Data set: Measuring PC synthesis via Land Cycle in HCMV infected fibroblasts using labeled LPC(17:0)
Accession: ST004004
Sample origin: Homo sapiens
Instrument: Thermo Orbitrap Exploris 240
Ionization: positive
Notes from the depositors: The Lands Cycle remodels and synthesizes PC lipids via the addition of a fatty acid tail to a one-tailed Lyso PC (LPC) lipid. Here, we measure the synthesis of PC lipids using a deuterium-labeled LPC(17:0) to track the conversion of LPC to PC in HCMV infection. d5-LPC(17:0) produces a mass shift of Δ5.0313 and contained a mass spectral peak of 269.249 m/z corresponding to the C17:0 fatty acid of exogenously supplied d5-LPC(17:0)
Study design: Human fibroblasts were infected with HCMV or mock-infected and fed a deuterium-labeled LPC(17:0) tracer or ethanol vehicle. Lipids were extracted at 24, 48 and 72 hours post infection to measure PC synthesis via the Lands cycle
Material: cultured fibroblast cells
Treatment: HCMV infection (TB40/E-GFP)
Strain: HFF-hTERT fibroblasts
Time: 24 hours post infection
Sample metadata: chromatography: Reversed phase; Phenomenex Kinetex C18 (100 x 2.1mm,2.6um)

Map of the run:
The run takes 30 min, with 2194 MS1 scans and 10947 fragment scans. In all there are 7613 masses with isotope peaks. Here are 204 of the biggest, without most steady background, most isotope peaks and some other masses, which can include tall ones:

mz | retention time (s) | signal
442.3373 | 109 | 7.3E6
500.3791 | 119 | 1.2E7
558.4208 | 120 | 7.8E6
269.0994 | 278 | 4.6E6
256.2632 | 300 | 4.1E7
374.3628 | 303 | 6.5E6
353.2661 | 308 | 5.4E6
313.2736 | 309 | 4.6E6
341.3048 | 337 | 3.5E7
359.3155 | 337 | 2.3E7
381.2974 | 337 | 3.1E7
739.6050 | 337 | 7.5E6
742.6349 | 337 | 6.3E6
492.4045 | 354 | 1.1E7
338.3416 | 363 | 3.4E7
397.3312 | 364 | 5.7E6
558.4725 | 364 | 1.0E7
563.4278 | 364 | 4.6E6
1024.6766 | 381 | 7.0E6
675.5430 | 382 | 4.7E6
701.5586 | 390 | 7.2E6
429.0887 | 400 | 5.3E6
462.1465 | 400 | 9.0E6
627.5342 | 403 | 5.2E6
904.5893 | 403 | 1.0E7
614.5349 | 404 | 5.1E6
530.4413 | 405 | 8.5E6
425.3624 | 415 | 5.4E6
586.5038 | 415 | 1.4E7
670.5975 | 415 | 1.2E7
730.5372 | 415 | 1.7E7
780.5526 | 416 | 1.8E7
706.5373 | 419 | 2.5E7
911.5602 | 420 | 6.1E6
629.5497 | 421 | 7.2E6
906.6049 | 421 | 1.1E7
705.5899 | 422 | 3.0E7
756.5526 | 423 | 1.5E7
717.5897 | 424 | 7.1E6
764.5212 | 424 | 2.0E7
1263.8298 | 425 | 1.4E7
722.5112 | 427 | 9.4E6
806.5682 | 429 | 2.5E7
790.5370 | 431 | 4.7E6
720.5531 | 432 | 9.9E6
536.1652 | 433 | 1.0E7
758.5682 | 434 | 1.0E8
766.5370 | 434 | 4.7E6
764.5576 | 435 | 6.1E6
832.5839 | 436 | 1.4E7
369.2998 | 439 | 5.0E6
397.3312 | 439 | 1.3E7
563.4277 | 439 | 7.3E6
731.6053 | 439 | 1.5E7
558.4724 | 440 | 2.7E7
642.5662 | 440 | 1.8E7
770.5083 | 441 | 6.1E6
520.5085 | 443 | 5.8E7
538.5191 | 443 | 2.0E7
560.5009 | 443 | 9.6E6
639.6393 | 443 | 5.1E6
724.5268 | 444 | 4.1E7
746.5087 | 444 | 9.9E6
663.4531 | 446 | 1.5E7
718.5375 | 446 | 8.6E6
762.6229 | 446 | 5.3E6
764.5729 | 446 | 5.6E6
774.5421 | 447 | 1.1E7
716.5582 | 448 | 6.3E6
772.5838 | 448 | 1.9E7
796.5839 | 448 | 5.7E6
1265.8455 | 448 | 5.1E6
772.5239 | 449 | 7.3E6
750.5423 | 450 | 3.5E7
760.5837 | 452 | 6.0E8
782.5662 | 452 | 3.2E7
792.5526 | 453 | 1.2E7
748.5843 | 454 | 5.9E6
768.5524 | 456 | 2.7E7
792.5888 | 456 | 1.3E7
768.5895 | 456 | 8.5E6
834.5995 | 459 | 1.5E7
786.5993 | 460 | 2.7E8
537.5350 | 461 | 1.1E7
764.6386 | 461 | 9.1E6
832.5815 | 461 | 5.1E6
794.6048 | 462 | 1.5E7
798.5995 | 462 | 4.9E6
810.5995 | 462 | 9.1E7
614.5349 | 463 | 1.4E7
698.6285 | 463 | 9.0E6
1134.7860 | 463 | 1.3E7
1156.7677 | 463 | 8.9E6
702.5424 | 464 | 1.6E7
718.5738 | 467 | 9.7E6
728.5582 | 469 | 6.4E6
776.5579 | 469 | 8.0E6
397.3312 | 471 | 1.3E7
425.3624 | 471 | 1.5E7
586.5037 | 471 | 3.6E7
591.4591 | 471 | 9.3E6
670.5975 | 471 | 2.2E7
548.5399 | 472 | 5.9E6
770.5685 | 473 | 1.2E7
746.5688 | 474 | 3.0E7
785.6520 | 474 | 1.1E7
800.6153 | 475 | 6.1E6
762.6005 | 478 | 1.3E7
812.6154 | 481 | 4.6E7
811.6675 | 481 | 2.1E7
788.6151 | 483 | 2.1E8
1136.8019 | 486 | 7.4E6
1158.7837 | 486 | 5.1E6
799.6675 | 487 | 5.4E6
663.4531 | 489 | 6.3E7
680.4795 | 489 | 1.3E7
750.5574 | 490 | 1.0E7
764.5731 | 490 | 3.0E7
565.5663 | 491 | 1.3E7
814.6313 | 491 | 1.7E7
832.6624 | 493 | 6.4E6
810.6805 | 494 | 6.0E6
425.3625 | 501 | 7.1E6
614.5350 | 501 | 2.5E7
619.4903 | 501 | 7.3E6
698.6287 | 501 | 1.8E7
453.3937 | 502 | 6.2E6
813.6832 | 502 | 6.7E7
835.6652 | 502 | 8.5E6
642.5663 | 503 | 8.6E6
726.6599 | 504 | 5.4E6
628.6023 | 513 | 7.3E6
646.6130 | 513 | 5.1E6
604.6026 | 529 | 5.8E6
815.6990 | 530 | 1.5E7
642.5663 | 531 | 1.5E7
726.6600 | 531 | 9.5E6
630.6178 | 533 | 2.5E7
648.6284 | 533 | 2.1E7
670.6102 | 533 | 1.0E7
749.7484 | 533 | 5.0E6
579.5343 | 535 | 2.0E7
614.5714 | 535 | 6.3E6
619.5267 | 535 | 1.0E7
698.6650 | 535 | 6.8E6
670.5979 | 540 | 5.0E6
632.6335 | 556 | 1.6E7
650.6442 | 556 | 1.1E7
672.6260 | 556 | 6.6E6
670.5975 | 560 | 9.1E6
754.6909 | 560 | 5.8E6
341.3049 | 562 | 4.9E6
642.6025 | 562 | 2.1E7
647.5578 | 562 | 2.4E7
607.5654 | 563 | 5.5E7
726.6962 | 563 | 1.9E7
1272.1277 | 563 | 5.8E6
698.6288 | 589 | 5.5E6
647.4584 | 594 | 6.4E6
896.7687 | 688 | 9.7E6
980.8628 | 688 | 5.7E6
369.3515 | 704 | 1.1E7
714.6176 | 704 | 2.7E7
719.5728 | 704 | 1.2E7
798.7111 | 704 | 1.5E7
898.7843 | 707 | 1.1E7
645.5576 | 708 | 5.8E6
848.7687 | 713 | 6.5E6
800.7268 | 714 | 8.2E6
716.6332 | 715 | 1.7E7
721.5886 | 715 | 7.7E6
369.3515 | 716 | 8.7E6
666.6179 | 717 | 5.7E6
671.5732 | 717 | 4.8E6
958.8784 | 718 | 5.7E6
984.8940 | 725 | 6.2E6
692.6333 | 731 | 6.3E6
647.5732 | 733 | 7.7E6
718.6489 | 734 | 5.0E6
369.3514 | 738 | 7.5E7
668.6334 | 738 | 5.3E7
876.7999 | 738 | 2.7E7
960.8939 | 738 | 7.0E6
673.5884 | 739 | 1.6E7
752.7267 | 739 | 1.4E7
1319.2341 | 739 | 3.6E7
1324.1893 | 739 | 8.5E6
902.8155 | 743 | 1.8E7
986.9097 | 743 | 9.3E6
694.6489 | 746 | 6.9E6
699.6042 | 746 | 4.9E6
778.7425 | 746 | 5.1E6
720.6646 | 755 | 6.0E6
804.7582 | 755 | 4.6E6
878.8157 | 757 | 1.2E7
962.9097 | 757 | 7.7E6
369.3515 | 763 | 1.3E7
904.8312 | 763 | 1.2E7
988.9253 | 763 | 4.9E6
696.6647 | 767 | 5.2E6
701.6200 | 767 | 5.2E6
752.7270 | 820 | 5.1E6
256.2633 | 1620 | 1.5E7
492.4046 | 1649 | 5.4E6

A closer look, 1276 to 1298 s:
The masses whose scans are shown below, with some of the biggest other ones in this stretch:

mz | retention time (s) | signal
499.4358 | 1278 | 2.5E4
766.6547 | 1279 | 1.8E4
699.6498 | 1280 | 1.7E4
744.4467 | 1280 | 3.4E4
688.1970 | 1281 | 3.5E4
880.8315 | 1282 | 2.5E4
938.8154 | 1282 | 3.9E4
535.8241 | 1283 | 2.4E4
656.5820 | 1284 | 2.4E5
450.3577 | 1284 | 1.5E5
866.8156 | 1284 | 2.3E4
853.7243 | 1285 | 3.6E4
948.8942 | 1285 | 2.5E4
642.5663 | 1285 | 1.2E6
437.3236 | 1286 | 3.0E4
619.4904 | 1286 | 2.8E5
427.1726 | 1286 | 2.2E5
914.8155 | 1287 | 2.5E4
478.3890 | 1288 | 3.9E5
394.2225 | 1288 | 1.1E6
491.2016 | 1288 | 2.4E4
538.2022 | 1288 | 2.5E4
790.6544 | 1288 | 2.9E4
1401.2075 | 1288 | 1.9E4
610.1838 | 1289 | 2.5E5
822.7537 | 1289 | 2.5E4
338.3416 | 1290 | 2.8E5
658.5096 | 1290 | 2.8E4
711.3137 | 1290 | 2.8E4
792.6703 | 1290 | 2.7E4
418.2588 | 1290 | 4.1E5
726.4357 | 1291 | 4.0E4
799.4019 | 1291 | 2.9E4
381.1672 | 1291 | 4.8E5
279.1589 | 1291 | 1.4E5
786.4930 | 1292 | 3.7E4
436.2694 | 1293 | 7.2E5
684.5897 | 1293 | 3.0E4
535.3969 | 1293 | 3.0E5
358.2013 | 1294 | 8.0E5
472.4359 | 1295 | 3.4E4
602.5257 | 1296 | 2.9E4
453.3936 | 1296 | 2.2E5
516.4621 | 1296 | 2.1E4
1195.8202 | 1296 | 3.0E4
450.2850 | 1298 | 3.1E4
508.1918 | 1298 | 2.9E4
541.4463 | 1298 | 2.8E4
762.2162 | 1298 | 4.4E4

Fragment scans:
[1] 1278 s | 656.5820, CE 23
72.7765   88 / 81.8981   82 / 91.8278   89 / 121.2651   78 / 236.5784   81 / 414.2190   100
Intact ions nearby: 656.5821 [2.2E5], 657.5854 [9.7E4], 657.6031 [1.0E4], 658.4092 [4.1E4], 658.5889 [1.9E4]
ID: Tentative composition C39H78NO6+. A better scan would help confirm this. Much of the strong signal is not assigned to this ion.

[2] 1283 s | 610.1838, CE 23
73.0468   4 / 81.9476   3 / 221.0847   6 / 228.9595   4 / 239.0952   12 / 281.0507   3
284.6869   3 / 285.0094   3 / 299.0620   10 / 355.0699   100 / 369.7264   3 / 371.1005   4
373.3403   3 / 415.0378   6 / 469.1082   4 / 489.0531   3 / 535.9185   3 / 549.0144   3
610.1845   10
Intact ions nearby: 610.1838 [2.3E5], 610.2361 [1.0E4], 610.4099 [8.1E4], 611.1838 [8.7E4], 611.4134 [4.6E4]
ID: Likely siloxane background ion.

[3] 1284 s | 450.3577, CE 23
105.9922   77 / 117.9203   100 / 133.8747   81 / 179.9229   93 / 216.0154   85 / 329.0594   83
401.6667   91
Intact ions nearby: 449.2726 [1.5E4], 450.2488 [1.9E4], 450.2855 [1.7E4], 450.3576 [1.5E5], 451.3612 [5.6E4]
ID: Tentative composition C27H48NO4+. Much of the strong signal is not assigned to this ion.

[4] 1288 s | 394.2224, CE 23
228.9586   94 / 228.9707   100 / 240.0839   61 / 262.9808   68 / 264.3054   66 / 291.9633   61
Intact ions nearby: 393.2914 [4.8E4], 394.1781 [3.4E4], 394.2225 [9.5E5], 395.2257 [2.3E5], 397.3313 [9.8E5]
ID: Tentative composition C21H32NO6+. A better scan would help confirm this.

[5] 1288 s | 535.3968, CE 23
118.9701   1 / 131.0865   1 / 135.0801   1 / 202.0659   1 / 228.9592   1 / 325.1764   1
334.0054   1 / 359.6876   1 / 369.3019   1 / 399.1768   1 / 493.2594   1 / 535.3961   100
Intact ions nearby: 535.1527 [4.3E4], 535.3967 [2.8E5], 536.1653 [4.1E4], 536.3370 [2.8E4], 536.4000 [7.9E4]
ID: Tentative composition C30H56NaO6+. Another ion of the same compound would help confirm this.

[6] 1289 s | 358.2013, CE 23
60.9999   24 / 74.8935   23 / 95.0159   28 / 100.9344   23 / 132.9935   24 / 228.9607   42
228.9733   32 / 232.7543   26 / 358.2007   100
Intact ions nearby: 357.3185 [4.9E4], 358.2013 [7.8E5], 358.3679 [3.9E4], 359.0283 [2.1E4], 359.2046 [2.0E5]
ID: Tentative composition C21H28NO4+. A better scan would help confirm this.

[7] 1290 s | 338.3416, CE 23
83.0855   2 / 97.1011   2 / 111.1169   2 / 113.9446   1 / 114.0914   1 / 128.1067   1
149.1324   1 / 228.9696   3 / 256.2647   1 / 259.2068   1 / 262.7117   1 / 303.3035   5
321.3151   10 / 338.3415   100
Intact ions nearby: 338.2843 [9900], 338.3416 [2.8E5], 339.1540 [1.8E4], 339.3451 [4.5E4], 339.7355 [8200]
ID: Tentatively the lipid FA 22:1 amide (C22H43NO, [M+H]+).
Peaks: m/z 83.0855 C6H11+; m/z 97.1011 C7H13+; m/z 111.1169 C8H15+; m/z 114.0914 C6H12NO+; m/z 128.1067 C7H14NO+; m/z 149.1324 C11H17+; m/z 321.3151 C22H41O+; m/z 338.3415 precursor

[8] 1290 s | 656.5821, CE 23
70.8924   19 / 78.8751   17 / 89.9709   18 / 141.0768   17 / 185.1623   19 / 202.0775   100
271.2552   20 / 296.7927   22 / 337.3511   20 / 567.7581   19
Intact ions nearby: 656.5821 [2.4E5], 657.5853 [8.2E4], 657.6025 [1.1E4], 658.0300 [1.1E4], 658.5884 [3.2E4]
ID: Tentative composition C39H78NO6+. A better scan would help confirm this. Much of the strong signal is not assigned to this ion.

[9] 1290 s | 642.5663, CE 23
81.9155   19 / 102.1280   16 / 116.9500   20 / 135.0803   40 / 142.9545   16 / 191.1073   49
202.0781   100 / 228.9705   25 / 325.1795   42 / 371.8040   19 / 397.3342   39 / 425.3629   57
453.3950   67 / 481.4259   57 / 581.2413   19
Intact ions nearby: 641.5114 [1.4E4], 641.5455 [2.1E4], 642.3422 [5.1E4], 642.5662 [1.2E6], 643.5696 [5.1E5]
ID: Ion formula C38H76NO6+; adduct and structure open.

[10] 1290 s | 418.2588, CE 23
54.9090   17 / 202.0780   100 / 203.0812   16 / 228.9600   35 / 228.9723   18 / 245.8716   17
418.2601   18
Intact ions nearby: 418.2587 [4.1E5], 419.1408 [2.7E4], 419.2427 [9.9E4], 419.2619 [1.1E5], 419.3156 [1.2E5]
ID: Tentative composition C24H36NO5+. Another ion of the same compound would help confirm this.

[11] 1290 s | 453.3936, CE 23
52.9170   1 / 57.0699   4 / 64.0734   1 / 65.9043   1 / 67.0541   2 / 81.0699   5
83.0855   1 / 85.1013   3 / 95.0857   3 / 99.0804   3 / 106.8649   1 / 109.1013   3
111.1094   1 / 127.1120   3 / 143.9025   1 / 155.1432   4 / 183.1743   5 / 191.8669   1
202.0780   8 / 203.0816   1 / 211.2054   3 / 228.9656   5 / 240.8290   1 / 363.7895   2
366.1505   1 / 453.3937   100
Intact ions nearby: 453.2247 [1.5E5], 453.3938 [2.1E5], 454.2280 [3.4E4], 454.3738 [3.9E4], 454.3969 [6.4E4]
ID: Ion formula C28H53O4+; adduct and structure open. Possibly formed in the source.
Peaks: m/z 57.0699 C4H9+; m/z 67.0541 C5H7+; m/z 81.0699 C6H9+; m/z 83.0855 C6H11+; m/z 85.1013 C6H13+; m/z 95.0857 C7H11+; m/z 99.0804 C6H11O+; m/z 109.1013 C8H13+; m/z 127.1120 C8H15O+; m/z 155.1432 C10H19O+; m/z 183.1743 C12H23O+; m/z 211.2054 C14H27O+; m/z 453.3937 precursor

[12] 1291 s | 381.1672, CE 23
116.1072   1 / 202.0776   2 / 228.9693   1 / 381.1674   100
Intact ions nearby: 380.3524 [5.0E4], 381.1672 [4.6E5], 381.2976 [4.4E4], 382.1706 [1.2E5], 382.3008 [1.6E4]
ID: Tentative composition C21H26NaO5+. Another ion of the same compound would help confirm this.
Peaks: m/z 202.0776 C16H10+•; m/z 381.1674 precursor

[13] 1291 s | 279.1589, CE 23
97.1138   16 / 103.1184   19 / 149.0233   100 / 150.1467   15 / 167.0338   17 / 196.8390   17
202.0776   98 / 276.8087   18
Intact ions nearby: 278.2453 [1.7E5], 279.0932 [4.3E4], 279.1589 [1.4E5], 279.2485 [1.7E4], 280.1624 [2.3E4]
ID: Ion formula C16H23O4+; adduct and structure open.

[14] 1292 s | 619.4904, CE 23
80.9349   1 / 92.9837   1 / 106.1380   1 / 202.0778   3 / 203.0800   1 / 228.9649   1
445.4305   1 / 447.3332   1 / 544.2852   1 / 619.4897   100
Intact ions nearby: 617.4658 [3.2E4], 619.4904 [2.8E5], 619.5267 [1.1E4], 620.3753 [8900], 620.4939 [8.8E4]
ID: Ion formula C36H68NaO6+; adduct and structure open. Another ion of the same compound would help confirm this.

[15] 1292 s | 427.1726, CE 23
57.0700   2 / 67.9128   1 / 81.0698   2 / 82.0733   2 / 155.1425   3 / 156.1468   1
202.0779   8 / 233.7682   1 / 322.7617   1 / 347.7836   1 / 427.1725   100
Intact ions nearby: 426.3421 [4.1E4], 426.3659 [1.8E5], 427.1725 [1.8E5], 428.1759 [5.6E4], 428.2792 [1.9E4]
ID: Formula candidates: C17H32O10P+, score 0.50; C22H28NaO7+, score 0.17. Top candidate: [M+H]+ of C17H31O10P. Assuming C17H32O10P+: peaks explained: 155.1425 C10H19O+, 81.0698 C6H9+, 57.0700 C4H9+. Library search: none.

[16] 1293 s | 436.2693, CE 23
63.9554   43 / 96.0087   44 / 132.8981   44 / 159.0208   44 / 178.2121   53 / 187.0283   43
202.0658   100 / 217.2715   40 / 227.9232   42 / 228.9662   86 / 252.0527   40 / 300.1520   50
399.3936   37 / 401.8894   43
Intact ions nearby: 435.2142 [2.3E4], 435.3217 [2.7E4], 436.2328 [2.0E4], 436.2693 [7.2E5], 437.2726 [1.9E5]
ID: Tentative composition C24H38NO6+. A better scan would help confirm this. Much of the strong signal is not assigned to this ion.

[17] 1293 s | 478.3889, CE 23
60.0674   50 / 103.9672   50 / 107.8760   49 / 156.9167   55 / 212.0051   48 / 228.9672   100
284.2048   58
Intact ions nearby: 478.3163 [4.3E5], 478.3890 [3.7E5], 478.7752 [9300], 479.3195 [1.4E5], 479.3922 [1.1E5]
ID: Tentative composition C29H52NO4+. A better scan would help confirm this. Much of the strong signal is not assigned to this ion. The spectrum may be mixed.

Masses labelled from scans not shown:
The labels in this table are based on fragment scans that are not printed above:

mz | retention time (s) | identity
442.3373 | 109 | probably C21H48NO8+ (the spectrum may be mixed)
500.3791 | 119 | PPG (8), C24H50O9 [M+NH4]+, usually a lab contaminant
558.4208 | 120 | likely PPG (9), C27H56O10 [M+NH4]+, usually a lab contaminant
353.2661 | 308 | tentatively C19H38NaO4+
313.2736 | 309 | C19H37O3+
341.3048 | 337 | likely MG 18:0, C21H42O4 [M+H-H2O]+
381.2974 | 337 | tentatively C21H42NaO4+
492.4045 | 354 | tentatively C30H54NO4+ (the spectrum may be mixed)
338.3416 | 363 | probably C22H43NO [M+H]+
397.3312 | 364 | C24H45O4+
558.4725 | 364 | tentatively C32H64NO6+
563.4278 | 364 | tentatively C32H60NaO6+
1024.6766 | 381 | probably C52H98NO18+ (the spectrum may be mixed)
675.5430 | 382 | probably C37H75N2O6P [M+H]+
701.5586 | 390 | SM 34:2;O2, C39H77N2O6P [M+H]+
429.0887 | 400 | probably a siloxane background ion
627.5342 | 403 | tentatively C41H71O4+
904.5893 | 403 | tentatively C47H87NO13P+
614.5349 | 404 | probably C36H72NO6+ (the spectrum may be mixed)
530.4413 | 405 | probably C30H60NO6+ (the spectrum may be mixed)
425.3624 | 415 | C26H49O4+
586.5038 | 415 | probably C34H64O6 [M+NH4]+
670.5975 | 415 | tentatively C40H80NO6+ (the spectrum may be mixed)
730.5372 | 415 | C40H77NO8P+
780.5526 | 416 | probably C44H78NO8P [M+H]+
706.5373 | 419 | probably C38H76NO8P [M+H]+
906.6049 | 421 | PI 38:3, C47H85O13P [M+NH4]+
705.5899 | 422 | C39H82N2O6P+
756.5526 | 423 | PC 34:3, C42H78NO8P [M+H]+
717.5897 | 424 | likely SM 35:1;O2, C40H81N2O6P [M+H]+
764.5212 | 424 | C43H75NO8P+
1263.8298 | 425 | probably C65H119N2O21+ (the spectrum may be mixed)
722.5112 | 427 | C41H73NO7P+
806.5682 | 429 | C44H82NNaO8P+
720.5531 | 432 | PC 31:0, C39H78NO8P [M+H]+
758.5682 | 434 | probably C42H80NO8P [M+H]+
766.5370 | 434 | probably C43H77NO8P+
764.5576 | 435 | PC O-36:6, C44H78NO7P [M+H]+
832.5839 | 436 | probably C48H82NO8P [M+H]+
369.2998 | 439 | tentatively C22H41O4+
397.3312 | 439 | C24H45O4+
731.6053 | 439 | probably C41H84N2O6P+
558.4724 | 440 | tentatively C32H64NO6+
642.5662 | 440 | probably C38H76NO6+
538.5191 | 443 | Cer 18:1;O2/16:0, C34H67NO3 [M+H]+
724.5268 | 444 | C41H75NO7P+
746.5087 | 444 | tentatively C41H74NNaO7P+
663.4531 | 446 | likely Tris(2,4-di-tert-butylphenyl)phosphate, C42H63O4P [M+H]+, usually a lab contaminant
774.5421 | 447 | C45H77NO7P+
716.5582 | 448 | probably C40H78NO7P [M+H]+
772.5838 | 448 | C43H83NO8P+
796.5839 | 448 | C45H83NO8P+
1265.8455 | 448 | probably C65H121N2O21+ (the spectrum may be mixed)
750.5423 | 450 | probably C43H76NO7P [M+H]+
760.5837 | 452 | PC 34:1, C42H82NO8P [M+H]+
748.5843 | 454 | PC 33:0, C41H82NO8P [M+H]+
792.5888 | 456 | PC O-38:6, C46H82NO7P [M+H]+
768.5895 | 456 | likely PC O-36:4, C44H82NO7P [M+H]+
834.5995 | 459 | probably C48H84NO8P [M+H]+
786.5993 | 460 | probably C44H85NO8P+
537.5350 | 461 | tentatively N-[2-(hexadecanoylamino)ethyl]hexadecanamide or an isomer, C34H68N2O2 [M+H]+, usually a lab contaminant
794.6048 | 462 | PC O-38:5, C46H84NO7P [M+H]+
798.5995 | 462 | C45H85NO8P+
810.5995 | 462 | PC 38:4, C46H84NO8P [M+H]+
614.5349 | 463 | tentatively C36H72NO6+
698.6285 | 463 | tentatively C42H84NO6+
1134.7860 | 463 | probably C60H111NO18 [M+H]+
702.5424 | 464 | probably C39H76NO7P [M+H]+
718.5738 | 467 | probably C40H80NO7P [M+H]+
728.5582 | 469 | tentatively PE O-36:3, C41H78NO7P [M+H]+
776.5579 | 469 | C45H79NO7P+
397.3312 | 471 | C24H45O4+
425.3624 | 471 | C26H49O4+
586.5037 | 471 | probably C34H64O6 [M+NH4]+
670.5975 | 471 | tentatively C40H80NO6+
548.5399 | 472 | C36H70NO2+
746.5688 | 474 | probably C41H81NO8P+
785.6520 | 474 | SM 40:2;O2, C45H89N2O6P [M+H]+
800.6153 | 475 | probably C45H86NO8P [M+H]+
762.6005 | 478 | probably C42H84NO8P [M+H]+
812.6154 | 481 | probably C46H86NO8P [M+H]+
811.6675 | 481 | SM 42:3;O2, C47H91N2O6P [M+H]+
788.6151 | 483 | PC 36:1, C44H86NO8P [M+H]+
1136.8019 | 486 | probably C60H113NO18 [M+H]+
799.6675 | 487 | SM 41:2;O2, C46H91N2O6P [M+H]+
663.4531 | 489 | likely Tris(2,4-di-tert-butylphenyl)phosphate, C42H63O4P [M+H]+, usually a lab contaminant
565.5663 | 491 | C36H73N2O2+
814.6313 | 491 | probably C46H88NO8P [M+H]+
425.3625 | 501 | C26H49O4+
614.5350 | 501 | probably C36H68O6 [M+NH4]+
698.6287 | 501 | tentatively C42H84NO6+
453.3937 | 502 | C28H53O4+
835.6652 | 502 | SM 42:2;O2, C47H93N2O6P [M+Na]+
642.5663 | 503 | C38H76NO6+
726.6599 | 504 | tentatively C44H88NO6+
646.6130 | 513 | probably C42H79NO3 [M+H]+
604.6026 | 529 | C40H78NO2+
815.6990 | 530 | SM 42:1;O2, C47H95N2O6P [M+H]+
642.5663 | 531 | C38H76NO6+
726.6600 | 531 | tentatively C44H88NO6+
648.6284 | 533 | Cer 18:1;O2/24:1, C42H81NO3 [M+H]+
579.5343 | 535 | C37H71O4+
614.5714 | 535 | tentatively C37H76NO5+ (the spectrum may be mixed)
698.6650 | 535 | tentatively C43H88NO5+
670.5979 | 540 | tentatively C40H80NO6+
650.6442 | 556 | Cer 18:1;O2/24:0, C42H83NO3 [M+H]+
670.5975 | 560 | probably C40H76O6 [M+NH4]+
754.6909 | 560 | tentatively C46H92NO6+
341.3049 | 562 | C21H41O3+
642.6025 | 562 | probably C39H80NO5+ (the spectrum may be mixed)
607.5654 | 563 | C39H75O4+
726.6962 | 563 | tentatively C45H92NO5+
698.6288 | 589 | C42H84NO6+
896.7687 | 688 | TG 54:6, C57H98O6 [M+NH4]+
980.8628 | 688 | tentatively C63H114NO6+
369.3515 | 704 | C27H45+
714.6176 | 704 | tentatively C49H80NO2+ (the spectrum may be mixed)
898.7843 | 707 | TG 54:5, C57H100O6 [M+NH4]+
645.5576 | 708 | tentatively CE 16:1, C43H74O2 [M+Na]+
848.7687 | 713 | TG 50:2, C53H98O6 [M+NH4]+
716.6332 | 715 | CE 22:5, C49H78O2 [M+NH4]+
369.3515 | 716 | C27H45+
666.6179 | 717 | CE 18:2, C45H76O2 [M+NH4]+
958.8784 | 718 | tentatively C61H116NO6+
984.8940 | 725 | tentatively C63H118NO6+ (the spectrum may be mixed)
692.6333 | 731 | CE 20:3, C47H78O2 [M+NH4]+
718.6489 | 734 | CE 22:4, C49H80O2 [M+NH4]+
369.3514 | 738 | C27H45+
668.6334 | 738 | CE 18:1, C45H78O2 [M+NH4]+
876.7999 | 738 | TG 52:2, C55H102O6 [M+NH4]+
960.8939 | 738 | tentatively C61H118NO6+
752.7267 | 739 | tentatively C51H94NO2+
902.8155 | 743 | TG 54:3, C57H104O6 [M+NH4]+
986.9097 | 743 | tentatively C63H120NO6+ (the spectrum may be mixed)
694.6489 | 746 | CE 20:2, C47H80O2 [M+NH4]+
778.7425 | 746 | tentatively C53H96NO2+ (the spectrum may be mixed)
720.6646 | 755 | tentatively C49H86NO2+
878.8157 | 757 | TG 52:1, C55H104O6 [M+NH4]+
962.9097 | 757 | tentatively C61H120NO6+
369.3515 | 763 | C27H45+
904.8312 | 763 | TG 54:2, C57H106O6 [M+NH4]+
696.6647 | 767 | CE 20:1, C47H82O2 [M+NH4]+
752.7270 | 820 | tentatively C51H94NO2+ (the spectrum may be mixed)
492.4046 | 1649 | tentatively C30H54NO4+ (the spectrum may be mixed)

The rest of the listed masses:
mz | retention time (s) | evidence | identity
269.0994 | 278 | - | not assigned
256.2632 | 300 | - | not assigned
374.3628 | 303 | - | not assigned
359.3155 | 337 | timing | probably [M+H]+ of the molecule that gives 381.2974 (tentatively C21H42O4)
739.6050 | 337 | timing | probably [2M+Na]+ of the molecule that gives 341.3048 (likely MG 18:0)
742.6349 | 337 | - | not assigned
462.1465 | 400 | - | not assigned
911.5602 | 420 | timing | probably [M+Na]+ of the molecule that gives 906.6049 (PI 38:3)
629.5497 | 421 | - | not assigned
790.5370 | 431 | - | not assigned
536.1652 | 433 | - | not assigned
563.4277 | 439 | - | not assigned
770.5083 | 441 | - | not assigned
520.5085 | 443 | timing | probably [M+H-H2O]+ of the molecule that gives 538.5191 (Cer 18:1;O2/16:0)
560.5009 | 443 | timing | probably [M+Na]+ of the molecule that gives 538.5191 (Cer 18:1;O2/16:0)
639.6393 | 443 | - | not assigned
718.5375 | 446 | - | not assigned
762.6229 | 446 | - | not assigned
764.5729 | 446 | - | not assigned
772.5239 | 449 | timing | probably [M+Na]+ of the molecule that gives 750.5423 (C43H76NO7P)
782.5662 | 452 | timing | probably [M+Na]+ of the molecule that gives 760.5837 (PC 34:1)
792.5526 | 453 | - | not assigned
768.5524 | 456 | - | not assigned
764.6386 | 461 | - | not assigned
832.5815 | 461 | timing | probably [M+Na]+ of the molecule that gives 810.5995 (PC 38:4)
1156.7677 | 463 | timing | probably [M+Na]+ of the molecule that gives 1134.7860 (C60H111NO18)
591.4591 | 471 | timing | probably [M+Na]+ of the molecule that gives 586.5037 (C34H64O6)
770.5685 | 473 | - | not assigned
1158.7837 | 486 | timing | probably [M+Na]+ of the molecule that gives 1136.8019 (C60H113NO18)
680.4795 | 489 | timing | probably [M+NH4]+ of the molecule that gives 663.4531 (likely Tris(2,4-di-tert-butylphenyl)phosphate), usually a lab contaminant
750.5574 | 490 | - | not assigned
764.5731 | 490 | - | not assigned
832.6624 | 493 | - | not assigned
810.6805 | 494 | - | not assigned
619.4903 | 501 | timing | probably [M+Na]+ of the molecule that gives 614.5350 (C36H68O6)
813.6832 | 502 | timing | probably [M+H]+ of the molecule that gives 835.6652 (SM 42:2;O2)
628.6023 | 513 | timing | probably [M+H-H2O]+ of the molecule that gives 646.6130 (C42H79NO3)
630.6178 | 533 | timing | probably [M+H-H2O]+ of the molecule that gives 648.6284 (Cer 18:1;O2/24:1)
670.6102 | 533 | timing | probably [M+Na]+ of the molecule that gives 648.6284 (Cer 18:1;O2/24:1)
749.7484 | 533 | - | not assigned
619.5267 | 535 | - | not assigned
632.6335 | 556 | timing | probably [M+H-H2O]+ of the molecule that gives 650.6442 (Cer 18:1;O2/24:0)
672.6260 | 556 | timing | probably [M+Na]+ of the molecule that gives 650.6442 (Cer 18:1;O2/24:0)
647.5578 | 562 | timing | probably [M+Na]+ of the molecule that gives 642.6025 (C39H76O5)
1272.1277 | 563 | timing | probably [2M+Na]+ of the molecule that gives 642.6025 (C39H76O5)
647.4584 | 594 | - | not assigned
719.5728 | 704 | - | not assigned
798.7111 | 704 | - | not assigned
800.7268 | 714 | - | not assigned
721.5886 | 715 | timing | probably [M+Na]+ of the molecule that gives 716.6332 (CE 22:5)
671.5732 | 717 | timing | probably [M+Na]+ of the molecule that gives 666.6179 (CE 18:2)
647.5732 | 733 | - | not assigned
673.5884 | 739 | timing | probably [M+Na]+ of the molecule that gives 668.6334 (CE 18:1)
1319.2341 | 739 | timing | probably [2M+NH4]+ of the molecule that gives 668.6334 (CE 18:1)
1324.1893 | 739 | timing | probably [2M+Na]+ of the molecule that gives 668.6334 (CE 18:1)
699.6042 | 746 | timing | probably [M+Na]+ of the molecule that gives 694.6489 (CE 20:2)
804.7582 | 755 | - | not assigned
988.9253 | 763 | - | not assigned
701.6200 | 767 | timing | probably [M+Na]+ of the molecule that gives 696.6647 (CE 20:1)
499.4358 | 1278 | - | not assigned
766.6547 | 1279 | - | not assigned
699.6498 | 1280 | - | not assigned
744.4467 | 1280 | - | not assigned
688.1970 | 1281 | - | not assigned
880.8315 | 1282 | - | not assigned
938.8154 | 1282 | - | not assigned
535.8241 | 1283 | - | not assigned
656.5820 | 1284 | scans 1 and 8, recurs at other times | tentatively C39H78NO6+ (the spectrum may be mixed) (perhaps background, or a peak's tail)
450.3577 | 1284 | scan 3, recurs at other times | tentatively C27H48NO4+ (the spectrum may be mixed) (perhaps background, or a peak's tail)
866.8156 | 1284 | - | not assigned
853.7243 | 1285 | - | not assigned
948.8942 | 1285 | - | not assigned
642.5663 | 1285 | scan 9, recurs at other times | probably C38H76NO6+ (perhaps background, or a peak's tail)
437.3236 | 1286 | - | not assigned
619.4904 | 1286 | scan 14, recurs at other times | probably C36H68NaO6+ (perhaps background, or a peak's tail)
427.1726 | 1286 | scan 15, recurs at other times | not assigned (perhaps background, or a peak's tail)
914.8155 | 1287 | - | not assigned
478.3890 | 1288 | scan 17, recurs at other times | tentatively C29H52NO4+ (the spectrum may be mixed) (perhaps background, or a peak's tail)
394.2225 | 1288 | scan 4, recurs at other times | tentatively C21H32NO6+ (perhaps background, or a peak's tail)
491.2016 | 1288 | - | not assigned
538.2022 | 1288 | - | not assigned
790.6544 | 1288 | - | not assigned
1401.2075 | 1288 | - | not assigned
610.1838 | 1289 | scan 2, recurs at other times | probably a siloxane background ion (perhaps background, or a peak's tail)
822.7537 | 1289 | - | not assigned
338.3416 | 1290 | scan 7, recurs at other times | tentatively FA 22:1 amide, C22H43NO [M+H]+, usually a lab contaminant (perhaps background, or a peak's tail)
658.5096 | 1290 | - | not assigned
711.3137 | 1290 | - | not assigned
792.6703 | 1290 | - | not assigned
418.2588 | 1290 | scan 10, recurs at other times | tentatively C24H36NO5+ (perhaps background, or a peak's tail)
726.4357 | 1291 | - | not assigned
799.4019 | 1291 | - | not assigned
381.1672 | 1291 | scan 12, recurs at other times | tentatively C21H26NaO5+ (perhaps background, or a peak's tail)
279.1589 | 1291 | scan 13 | probably C16H23O4+
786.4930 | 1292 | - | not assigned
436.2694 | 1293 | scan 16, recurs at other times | tentatively C24H38NO6+ (the spectrum may be mixed) (perhaps background, or a peak's tail)
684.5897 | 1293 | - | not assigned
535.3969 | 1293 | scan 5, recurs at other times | tentatively C30H56NaO6+ (perhaps background, or a peak's tail)
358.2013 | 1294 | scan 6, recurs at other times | tentatively C21H28NO4+ (perhaps background, or a peak's tail)
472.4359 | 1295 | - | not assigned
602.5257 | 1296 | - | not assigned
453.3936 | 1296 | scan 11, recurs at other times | C28H53O4+ (perhaps background, or a peak's tail)
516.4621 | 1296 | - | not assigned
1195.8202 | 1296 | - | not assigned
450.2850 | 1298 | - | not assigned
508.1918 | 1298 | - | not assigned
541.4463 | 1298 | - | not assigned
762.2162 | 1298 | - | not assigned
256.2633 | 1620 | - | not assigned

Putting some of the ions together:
- At 337 s, 2 masses probably come from one molecule, likely MG 18:0 (C21H42O4): 341.3048 [M+H-H2O]+ and 739.6050 [2M+Na]+.
- At 337 s, 2 masses probably come from one molecule, C21H42O4: 381.2974 [M+Na]+ and 359.3155 [M+H]+.
- At 421 s, 2 masses probably come from one molecule, PI 38:3 (C47H85O13P): 906.6049 [M+NH4]+ and 911.5602 [M+Na]+.
- At 443 s, 3 masses probably come from one molecule, Cer 18:1;O2/16:0 (C34H67NO3): 538.5191 [M+H]+, 560.5009 [M+Na]+ and 520.5085 [M+H-H2O]+.
- At 450 s, 2 masses probably come from one molecule, C43H76NO7P: 750.5423 [M+H]+ and 772.5239 [M+Na]+.
- At 452 s, 2 masses probably come from one molecule, PC 34:1 (C42H82NO8P): 760.5837 [M+H]+ and 782.5662 [M+Na]+.
- At 462 s, 2 masses probably come from one molecule, PC 38:4 (C46H84NO8P): 810.5995 [M+H]+ and 832.5815 [M+Na]+.
- At 463 s, 2 masses probably come from one molecule, C60H111NO18: 1134.7860 [M+H]+ and 1156.7677 [M+Na]+.
- At 471 s, 2 masses probably come from one molecule, C34H64O6: 586.5037 [M+NH4]+ and 591.4591 [M+Na]+.
- At 486 s, 2 masses probably come from one molecule, C60H113NO18: 1136.8019 [M+H]+ and 1158.7837 [M+Na]+.
- At 489 s, 2 masses probably come from one molecule, likely Tris(2,4-di-tert-butylphenyl)phosphate (C42H63O4P), usually a lab contaminant: 663.4531 [M+H]+ and 680.4795 [M+NH4]+.
- At 501 s, 2 masses probably come from one molecule, C36H68O6: 614.5350 [M+NH4]+ and 619.4903 [M+Na]+.
- At 502 s, 2 masses probably come from one molecule, SM 42:2;O2 (C47H93N2O6P): 835.6652 [M+Na]+ and 813.6832 [M+H]+.
- At 513 s, 2 masses probably come from one molecule, C42H79NO3: 646.6130 [M+H]+ and 628.6023 [M+H-H2O]+.
- At 533 s, 3 masses probably come from one molecule, Cer 18:1;O2/24:1 (C42H81NO3): 648.6284 [M+H]+, 670.6102 [M+Na]+ and 630.6178 [M+H-H2O]+.
- At 556 s, 3 masses probably come from one molecule, Cer 18:1;O2/24:0 (C42H83NO3): 650.6442 [M+H]+, 672.6260 [M+Na]+ and 632.6335 [M+H-H2O]+.
- At 562 s, 3 masses probably come from one molecule, C39H76O5: 642.6025 [M+NH4]+, 647.5578 [M+Na]+ and 1272.1277 [2M+Na]+.
- At 715 s, 2 masses probably come from one molecule, CE 22:5 (C49H78O2): 716.6332 [M+NH4]+ and 721.5886 [M+Na]+.
- At 717 s, 2 masses probably come from one molecule, CE 18:2 (C45H76O2): 666.6179 [M+NH4]+ and 671.5732 [M+Na]+.
- At 738 s, 4 masses probably come from one molecule, CE 18:1 (C45H78O2): 668.6334 [M+NH4]+, 673.5884 [M+Na]+, 1324.1893 [2M+Na]+ and 1319.2341 [2M+NH4]+.
- At 746 s, 2 masses probably come from one molecule, CE 20:2 (C47H80O2): 694.6489 [M+NH4]+ and 699.6042 [M+Na]+.
- At 767 s, 2 masses probably come from one molecule, CE 20:1 (C47H82O2): 696.6647 [M+NH4]+ and 701.6200 [M+Na]+.